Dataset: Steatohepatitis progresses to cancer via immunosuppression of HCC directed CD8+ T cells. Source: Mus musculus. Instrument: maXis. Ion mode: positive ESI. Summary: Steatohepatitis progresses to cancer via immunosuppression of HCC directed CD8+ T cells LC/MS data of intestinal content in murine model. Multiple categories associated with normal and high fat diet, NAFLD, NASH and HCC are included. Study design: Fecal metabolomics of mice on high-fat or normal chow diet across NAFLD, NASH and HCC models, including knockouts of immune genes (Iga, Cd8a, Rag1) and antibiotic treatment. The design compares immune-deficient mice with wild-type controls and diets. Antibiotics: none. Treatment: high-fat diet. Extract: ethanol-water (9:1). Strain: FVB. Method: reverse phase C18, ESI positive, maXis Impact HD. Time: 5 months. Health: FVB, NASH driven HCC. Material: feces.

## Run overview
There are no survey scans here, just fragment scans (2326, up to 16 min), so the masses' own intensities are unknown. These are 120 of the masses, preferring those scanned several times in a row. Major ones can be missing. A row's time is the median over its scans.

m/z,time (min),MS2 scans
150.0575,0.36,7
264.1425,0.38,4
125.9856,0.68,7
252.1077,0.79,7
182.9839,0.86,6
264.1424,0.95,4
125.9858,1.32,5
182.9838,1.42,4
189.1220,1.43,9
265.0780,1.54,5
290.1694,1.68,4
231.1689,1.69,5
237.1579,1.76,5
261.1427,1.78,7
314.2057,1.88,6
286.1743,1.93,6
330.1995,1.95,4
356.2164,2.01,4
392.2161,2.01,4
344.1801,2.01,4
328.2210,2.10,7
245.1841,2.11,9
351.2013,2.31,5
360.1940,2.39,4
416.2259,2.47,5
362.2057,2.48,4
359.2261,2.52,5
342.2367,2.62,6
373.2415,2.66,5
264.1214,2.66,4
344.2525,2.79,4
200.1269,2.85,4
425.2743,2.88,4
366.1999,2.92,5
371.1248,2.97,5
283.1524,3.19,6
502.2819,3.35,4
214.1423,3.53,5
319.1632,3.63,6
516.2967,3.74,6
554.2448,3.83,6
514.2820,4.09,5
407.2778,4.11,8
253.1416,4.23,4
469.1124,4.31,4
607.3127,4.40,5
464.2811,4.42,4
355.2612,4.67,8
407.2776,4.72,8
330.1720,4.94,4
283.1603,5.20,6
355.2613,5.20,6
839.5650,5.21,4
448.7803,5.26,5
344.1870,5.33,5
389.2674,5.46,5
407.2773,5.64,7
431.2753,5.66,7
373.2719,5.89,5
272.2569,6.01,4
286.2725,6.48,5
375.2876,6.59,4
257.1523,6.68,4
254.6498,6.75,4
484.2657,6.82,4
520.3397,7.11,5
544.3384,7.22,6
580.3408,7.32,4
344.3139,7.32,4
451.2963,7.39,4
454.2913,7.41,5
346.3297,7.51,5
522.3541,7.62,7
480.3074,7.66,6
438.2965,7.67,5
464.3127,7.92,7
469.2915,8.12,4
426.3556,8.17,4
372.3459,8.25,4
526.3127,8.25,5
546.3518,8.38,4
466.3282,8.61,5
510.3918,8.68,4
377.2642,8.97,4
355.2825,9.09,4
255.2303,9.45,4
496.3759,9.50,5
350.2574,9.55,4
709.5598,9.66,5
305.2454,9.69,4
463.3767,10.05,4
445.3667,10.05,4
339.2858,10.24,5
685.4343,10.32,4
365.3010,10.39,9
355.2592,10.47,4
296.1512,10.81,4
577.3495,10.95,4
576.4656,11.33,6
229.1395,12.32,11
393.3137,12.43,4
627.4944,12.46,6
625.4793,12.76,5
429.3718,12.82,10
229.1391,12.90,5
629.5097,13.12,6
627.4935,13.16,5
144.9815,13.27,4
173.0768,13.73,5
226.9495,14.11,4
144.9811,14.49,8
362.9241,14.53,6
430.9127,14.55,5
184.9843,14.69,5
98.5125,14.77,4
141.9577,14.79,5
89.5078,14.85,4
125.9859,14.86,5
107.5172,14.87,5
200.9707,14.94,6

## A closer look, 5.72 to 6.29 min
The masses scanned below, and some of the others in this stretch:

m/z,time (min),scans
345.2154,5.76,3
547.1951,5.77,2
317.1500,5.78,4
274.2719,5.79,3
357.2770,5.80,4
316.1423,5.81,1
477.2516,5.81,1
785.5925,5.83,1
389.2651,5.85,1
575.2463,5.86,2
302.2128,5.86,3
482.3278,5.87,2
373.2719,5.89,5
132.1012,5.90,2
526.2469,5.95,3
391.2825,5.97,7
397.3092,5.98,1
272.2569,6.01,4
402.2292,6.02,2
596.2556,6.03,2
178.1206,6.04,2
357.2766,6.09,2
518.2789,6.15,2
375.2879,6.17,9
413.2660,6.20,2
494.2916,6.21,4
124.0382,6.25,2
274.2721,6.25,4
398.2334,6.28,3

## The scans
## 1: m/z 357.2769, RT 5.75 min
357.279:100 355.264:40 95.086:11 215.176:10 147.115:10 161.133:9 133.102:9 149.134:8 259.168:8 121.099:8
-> Ion formula C24H37O2+; adduct and structure open. This scan alone may not settle the call.
Assigned peaks:
- 95.086: C7H11+
- 121.099: C9H13+
- 147.115: C11H15+
- 161.133: C12H17+ (C12H20O2 lost)
- 215.176: C16H23+ (C8H14O2 lost)
- 259.168: C17H23O2+ (C7H14 lost)
- 357.279: C24H37O2+ (precursor)

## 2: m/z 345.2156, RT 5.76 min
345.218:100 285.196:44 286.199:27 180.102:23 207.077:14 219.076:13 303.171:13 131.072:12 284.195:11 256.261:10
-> Ion formula C20H29N2O3+; adduct and structure open. This scan alone may not settle the call.

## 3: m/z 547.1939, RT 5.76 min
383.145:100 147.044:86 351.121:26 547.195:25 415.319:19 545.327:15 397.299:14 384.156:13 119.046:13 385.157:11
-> Ion formula C31H31O9+; adduct and structure open. This scan alone may not settle the call.
Assigned peaks:
- 147.044: C9H7O2+
- 351.121: C21H19O5+ (C10H12O4 lost)
- 383.145: C22H23O6+ (C9H8O3 lost)
- 385.157: C29H21O+
- 547.195: C31H31O9+ (precursor)

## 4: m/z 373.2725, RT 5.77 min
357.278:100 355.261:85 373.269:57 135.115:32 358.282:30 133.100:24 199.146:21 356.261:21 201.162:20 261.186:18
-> Ion formula probably C24H37O3+. Likely class: Steroids and steroid derivatives.
Assigned peaks:
- 133.100: C10H13+
- 135.115: C10H15+
- 199.146: C15H19+ (C9H18O3 lost)
- 201.162: C15H21+ (C9H16O3 lost)
- 261.186: C17H25O2+ (C7H12O lost)
- 355.261: C24H35O2+ (H2O lost)
- 373.269: C24H37O3+ (precursor)

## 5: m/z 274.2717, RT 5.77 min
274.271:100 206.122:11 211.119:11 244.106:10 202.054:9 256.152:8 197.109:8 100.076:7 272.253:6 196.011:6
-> Ion formula probably C16H36NO2+. This scan alone may not settle the call.

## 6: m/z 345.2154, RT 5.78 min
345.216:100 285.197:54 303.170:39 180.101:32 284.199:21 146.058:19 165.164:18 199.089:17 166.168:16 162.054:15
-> Ion formula probably C20H29N2O3+. This scan alone may not settle the call.

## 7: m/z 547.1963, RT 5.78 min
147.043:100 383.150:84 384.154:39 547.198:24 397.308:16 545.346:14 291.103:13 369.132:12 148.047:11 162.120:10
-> Ion formula C31H31O9+; adduct and structure open. This scan alone may not settle the call.
Assigned peaks:
- 147.043: C9H7O2+
- 369.132: C21H21O6+ (C10H10O3 lost)
- 383.150: C22H23O6+ (C9H8O3 lost)
- 547.198: C31H31O9+ (precursor)

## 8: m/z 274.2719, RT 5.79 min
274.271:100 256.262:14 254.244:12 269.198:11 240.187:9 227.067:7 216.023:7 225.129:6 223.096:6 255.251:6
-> Ion formula C16H36NO2+; adduct and structure open. This scan alone may not settle the call.

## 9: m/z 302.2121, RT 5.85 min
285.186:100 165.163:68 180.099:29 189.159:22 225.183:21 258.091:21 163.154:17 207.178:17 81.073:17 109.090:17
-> Ion formula probably C19H28NO2+.
Assigned peaks:
- 165.163: C12H21+ (C7H7NO2 lost)
- 225.183: C14H25O2+ (C5H3N lost)
- 285.186: C19H25O2+ (NH3 lost)

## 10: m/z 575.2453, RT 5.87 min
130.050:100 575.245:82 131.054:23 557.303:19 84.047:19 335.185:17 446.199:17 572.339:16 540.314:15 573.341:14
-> Precursor loses C5H7NO3 to 446.199.

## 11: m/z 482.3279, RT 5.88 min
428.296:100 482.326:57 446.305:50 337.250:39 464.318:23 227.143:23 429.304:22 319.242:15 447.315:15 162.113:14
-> [M+H]+ of C27H47NO4S; a weak lead is CSCCNC(=O)CCC(C)C1CCC2C3C(O)CC4CC(O)CCC4(C)C3CC(O)C12C or something close to it.
Possible structures for C27H47NO4S [M+H]+ (probability):
- 0.41 CSCCNC(=O)CCC(C)C1CCC2C3C(O)CC4CC(O)CCC4(C)C3CC(O)C12C
- 0.12 CSCCNC(=O)CCC(C)C1CCC2C3C(O)C(O)C4CC(O)CCC4(C)C3CCC12C
- 0.47 not listed
Assigned peaks:
- 162.113: C7H16NO3+
- 337.250: C24H33O+
- 428.296: C27H42NOS+ (3 H2O lost)
- 446.305: C27H44NO2S+ (2 H2O lost)
- 464.318: C27H46NO3S+ (H2O lost)
- 482.326: C27H48NO4S+ (precursor)

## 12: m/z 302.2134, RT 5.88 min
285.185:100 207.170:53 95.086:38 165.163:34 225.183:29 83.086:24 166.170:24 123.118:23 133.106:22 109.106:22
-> Precursor loses NH3 to 285.185. Fragments with one fitting formula: 95.086 C7H11+, 83.086 C6H11+.

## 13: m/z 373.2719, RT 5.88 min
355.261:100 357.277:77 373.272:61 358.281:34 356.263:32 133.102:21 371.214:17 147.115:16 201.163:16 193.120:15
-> Ion formula probably C24H37O3+.

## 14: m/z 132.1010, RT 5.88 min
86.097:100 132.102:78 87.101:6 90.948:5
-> [M+H]+ of C6H13NO2; a weak lead is Leucine, CC(C)CC(N)C(=O)O or something close to it.
Assigned peaks:
- 86.097: C5H12N+ (CH2O2 lost)
- 132.102: C6H14NO2+ (precursor)

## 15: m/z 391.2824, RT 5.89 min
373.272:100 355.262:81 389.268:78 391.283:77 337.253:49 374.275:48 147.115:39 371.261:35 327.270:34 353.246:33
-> Ion formula C24H39O4+; adduct and structure open.

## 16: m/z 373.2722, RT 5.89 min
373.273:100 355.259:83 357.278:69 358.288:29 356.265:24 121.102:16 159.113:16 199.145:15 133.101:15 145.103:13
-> Ion formula probably C24H37O3+.

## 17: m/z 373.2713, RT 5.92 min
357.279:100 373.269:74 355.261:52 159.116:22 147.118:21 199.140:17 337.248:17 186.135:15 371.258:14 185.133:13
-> Ion formula probably C24H37O3+.

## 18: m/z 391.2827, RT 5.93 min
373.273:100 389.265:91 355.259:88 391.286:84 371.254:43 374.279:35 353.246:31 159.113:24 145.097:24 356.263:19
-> Ion formula C24H39O4+; adduct and structure open.

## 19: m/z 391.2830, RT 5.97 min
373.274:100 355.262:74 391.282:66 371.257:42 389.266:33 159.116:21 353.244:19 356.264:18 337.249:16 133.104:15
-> Ion formula C24H39O4+; adduct and structure open. Likely class: Steroids and steroid derivatives.
Assigned peaks:
- 159.116: C12H15+
- 337.249: C24H33O+ (3 H2O lost)
- 355.262: C24H35O2+ (2 H2O lost)
- 373.274: C24H37O3+ (H2O lost)
- 391.282: C24H39O4+ (precursor)

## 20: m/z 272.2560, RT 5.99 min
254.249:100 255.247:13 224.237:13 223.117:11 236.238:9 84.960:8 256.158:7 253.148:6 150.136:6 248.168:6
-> Ion formula C16H34NO2+; adduct and structure open. This scan alone may not settle the call.
Assigned peaks:
- 224.237: C15H30N+ (CH4O2 lost)
- 236.238: C16H30N+ (2 H2O lost)
- 254.249: C16H32NO+ (H2O lost)

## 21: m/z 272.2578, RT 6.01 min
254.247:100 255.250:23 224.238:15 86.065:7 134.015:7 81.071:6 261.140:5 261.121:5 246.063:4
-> Ion formula C16H34NO2+; adduct and structure open. This scan alone may not settle the call.
Assigned peaks:
- 81.071: C6H9+
- 224.238: C15H30N+ (CH4O2 lost)
- 254.247: C16H32NO+ (H2O lost)

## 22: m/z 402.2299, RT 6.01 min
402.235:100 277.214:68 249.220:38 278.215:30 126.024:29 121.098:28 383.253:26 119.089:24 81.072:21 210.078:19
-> Not annotated.

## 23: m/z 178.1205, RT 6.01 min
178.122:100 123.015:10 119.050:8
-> Ion formula C11H16NO+; adduct and structure open. This scan alone may not settle the call.

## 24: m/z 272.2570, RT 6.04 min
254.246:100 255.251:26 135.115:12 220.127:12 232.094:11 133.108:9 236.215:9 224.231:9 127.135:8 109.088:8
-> Ion formula probably C16H34NO2+.
Assigned peaks:
- 135.115: C10H15+
- 254.246: C16H32NO+ (H2O lost)

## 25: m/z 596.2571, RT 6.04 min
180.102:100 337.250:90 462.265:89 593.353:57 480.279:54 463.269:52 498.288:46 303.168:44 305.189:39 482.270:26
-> Ion formula probably C26H46NO10S2+. Likely class: Steroids and steroid derivatives.
Possible structures for C26H45NO10S2 [M+H]+ (probability):
- 0.08 3-Sulfocholyltaurine, CC(CCC(=O)NCCS(=O)(=O)O)C1CCC2C3C(O)CC4CC(OS(=O)(=O)O)CCC4(C)C3CC(O)C12C
- 0.04 CC(CCC(=O)NCCS(=O)(=O)O)C1CCC2C3C(OS(=O)(=O)O)C(O)C4CC(O)CCC4(C)C3CCC12C
- 0.03 CC(CCC(=O)NCCS(=O)(=O)O)C1CCC2C3C(OS(=O)(=O)O)CC4CC(O)CCC4(C)C3CC(O)C12C
- 0.85 not listed
Assigned peaks:
- 180.102: C10H14NO2+
- 337.250: C24H33O+
- 463.269: C23H43O7S+ (C3H3NO3S lost)
- 482.270: C25H40NO8+
- 498.288: C26H44NO6S+ (H2O4S lost)

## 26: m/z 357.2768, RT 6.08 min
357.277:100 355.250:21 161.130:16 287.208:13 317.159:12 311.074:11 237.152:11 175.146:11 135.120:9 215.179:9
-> Ion formula probably C24H37O2+. This scan alone may not settle the call.

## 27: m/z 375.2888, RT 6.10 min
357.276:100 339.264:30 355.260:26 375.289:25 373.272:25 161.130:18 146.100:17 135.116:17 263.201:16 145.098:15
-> Ion formula C24H39O3+; adduct and structure open.

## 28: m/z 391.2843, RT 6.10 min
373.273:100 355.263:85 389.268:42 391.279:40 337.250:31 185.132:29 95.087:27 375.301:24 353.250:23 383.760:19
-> Ion formula probably C24H39O4+.
Assigned peaks:
- 185.132: C14H17+
- 337.250: C24H33O+ (3 H2O lost)
- 355.263: C24H35O2+ (2 H2O lost)
- 373.273: C24H37O3+ (H2O lost)
- 391.279: C24H39O4+ (precursor)

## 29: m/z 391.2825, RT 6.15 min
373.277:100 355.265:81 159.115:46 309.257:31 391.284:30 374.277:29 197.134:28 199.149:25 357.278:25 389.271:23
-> Ion formula probably C24H39O4+.

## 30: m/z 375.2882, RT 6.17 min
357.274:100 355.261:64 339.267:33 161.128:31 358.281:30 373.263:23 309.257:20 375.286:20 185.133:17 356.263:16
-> Ion formula probably C24H39O3+.
Possible structures for C24H38O3 [M+H]+ (probability):
- 0.07 CC(CCC(=O)O)C1CCC2C3CCC4CCCCC4(C)C3CC(=O)C12C
- 0.07 CC(CCC(=O)O)C1CCC2C3C(=O)CC4CCCCC4(C)C3CCC12C
- 0.86 not listed
Assigned peaks:
- 185.133: C14H17+ (C10H22O3 lost)
- 309.257: C23H33+
- 339.267: C24H35O+ (2 H2O lost)
- 357.274: C24H37O2+ (H2O lost)
- 375.286: C24H39O3+ (precursor)

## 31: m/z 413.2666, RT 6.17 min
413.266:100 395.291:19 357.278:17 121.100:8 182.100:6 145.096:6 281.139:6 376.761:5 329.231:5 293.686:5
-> Ion formula probably C24H38NaO4+. This scan alone may not settle the call.

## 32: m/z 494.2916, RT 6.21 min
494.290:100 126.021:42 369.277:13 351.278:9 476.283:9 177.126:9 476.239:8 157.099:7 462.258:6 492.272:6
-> Unassigned.

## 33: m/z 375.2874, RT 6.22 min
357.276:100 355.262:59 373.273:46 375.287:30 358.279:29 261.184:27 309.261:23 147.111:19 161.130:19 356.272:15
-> Ion formula probably C24H39O3+.

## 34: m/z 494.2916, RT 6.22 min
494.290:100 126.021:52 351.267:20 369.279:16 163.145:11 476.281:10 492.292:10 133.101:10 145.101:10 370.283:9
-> Ion formula probably C27H44NO5S+.
Assigned peaks:
- 126.021: C2H8NO3S+
- 133.101: C10H13+
- 145.101: C11H13+
- 476.281: C27H42NO4S+ (H2O lost)
- 494.290: C27H44NO5S+ (precursor)

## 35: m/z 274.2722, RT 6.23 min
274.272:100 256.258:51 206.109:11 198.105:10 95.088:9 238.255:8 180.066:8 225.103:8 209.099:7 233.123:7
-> Ion formula probably C16H36NO2+. This scan alone may not settle the call.

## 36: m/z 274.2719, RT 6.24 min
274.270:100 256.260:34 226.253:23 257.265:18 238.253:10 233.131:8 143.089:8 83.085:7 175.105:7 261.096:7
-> Ion formula probably C16H36NO2+.

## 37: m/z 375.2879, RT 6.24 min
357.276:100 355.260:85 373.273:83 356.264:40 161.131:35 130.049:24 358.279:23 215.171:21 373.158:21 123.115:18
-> Ion formula probably C24H39O3+.

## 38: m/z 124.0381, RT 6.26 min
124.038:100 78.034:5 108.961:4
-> Ion C6H6NO2+, likely [M+H]+ of C6H5NO2; structure open. This scan alone may not settle the call.
Possible structures for C6H5NO2 [M+H]+ (probability):
- 0.39 Picolinic acid, O=C(O)c1ccccn1
- 0.61 not listed
Assigned peaks:
- 78.034: C5H4N+ (CH2O2 lost)
- 124.038: C6H6NO2+ (precursor)

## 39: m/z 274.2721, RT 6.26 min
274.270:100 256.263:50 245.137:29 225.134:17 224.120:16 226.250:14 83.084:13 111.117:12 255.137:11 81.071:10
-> Ion formula probably C16H36NO2+.

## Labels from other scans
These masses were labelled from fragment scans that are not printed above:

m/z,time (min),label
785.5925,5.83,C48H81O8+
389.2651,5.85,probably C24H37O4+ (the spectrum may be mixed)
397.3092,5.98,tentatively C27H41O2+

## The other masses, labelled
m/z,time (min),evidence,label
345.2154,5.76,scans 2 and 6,probably C20H29N2O3+
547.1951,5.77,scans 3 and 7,probably C31H31O9+
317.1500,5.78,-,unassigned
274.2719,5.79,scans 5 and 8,tentatively C16H36NO2+
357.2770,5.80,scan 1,probably C24H37O2+
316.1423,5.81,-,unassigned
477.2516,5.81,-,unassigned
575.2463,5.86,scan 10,unassigned
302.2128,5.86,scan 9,tentatively C19H28NO2+
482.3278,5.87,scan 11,"tentatively CSCCNC(=O)CCC(C)C1CCC2C3C(O)CC4CC(O)CCC4(C)C3CC(O)C12C or an isomer, C27H47NO4S [M+H]+"
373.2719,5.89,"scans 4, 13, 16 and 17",tentatively C24H37O3+
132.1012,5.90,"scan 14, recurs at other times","tentatively Leucine or an isomer, C6H13NO2 [M+H]+ (perhaps background, or a peak's tail)"
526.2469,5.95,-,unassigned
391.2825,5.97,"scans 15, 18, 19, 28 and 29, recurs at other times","probably C24H39O4+ (perhaps background, or a peak's tail)"
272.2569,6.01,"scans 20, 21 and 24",probably C16H34NO2+
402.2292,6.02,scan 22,unassigned
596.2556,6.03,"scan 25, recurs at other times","tentatively C26H46NO10S2+ (perhaps background, or a peak's tail)"
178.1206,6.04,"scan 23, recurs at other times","probably C11H16NO+ (perhaps background, or a peak's tail)"
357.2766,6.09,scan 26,tentatively C24H37O2+
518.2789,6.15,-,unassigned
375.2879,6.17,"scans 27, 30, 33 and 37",probably C24H39O3+
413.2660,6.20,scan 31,tentatively C24H38NaO4+
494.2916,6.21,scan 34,tentatively C27H44NO5S+
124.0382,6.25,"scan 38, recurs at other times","probably C6H5NO2 [M+H]+ (perhaps background, or a peak's tail)"
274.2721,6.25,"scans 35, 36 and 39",tentatively C16H36NO2+
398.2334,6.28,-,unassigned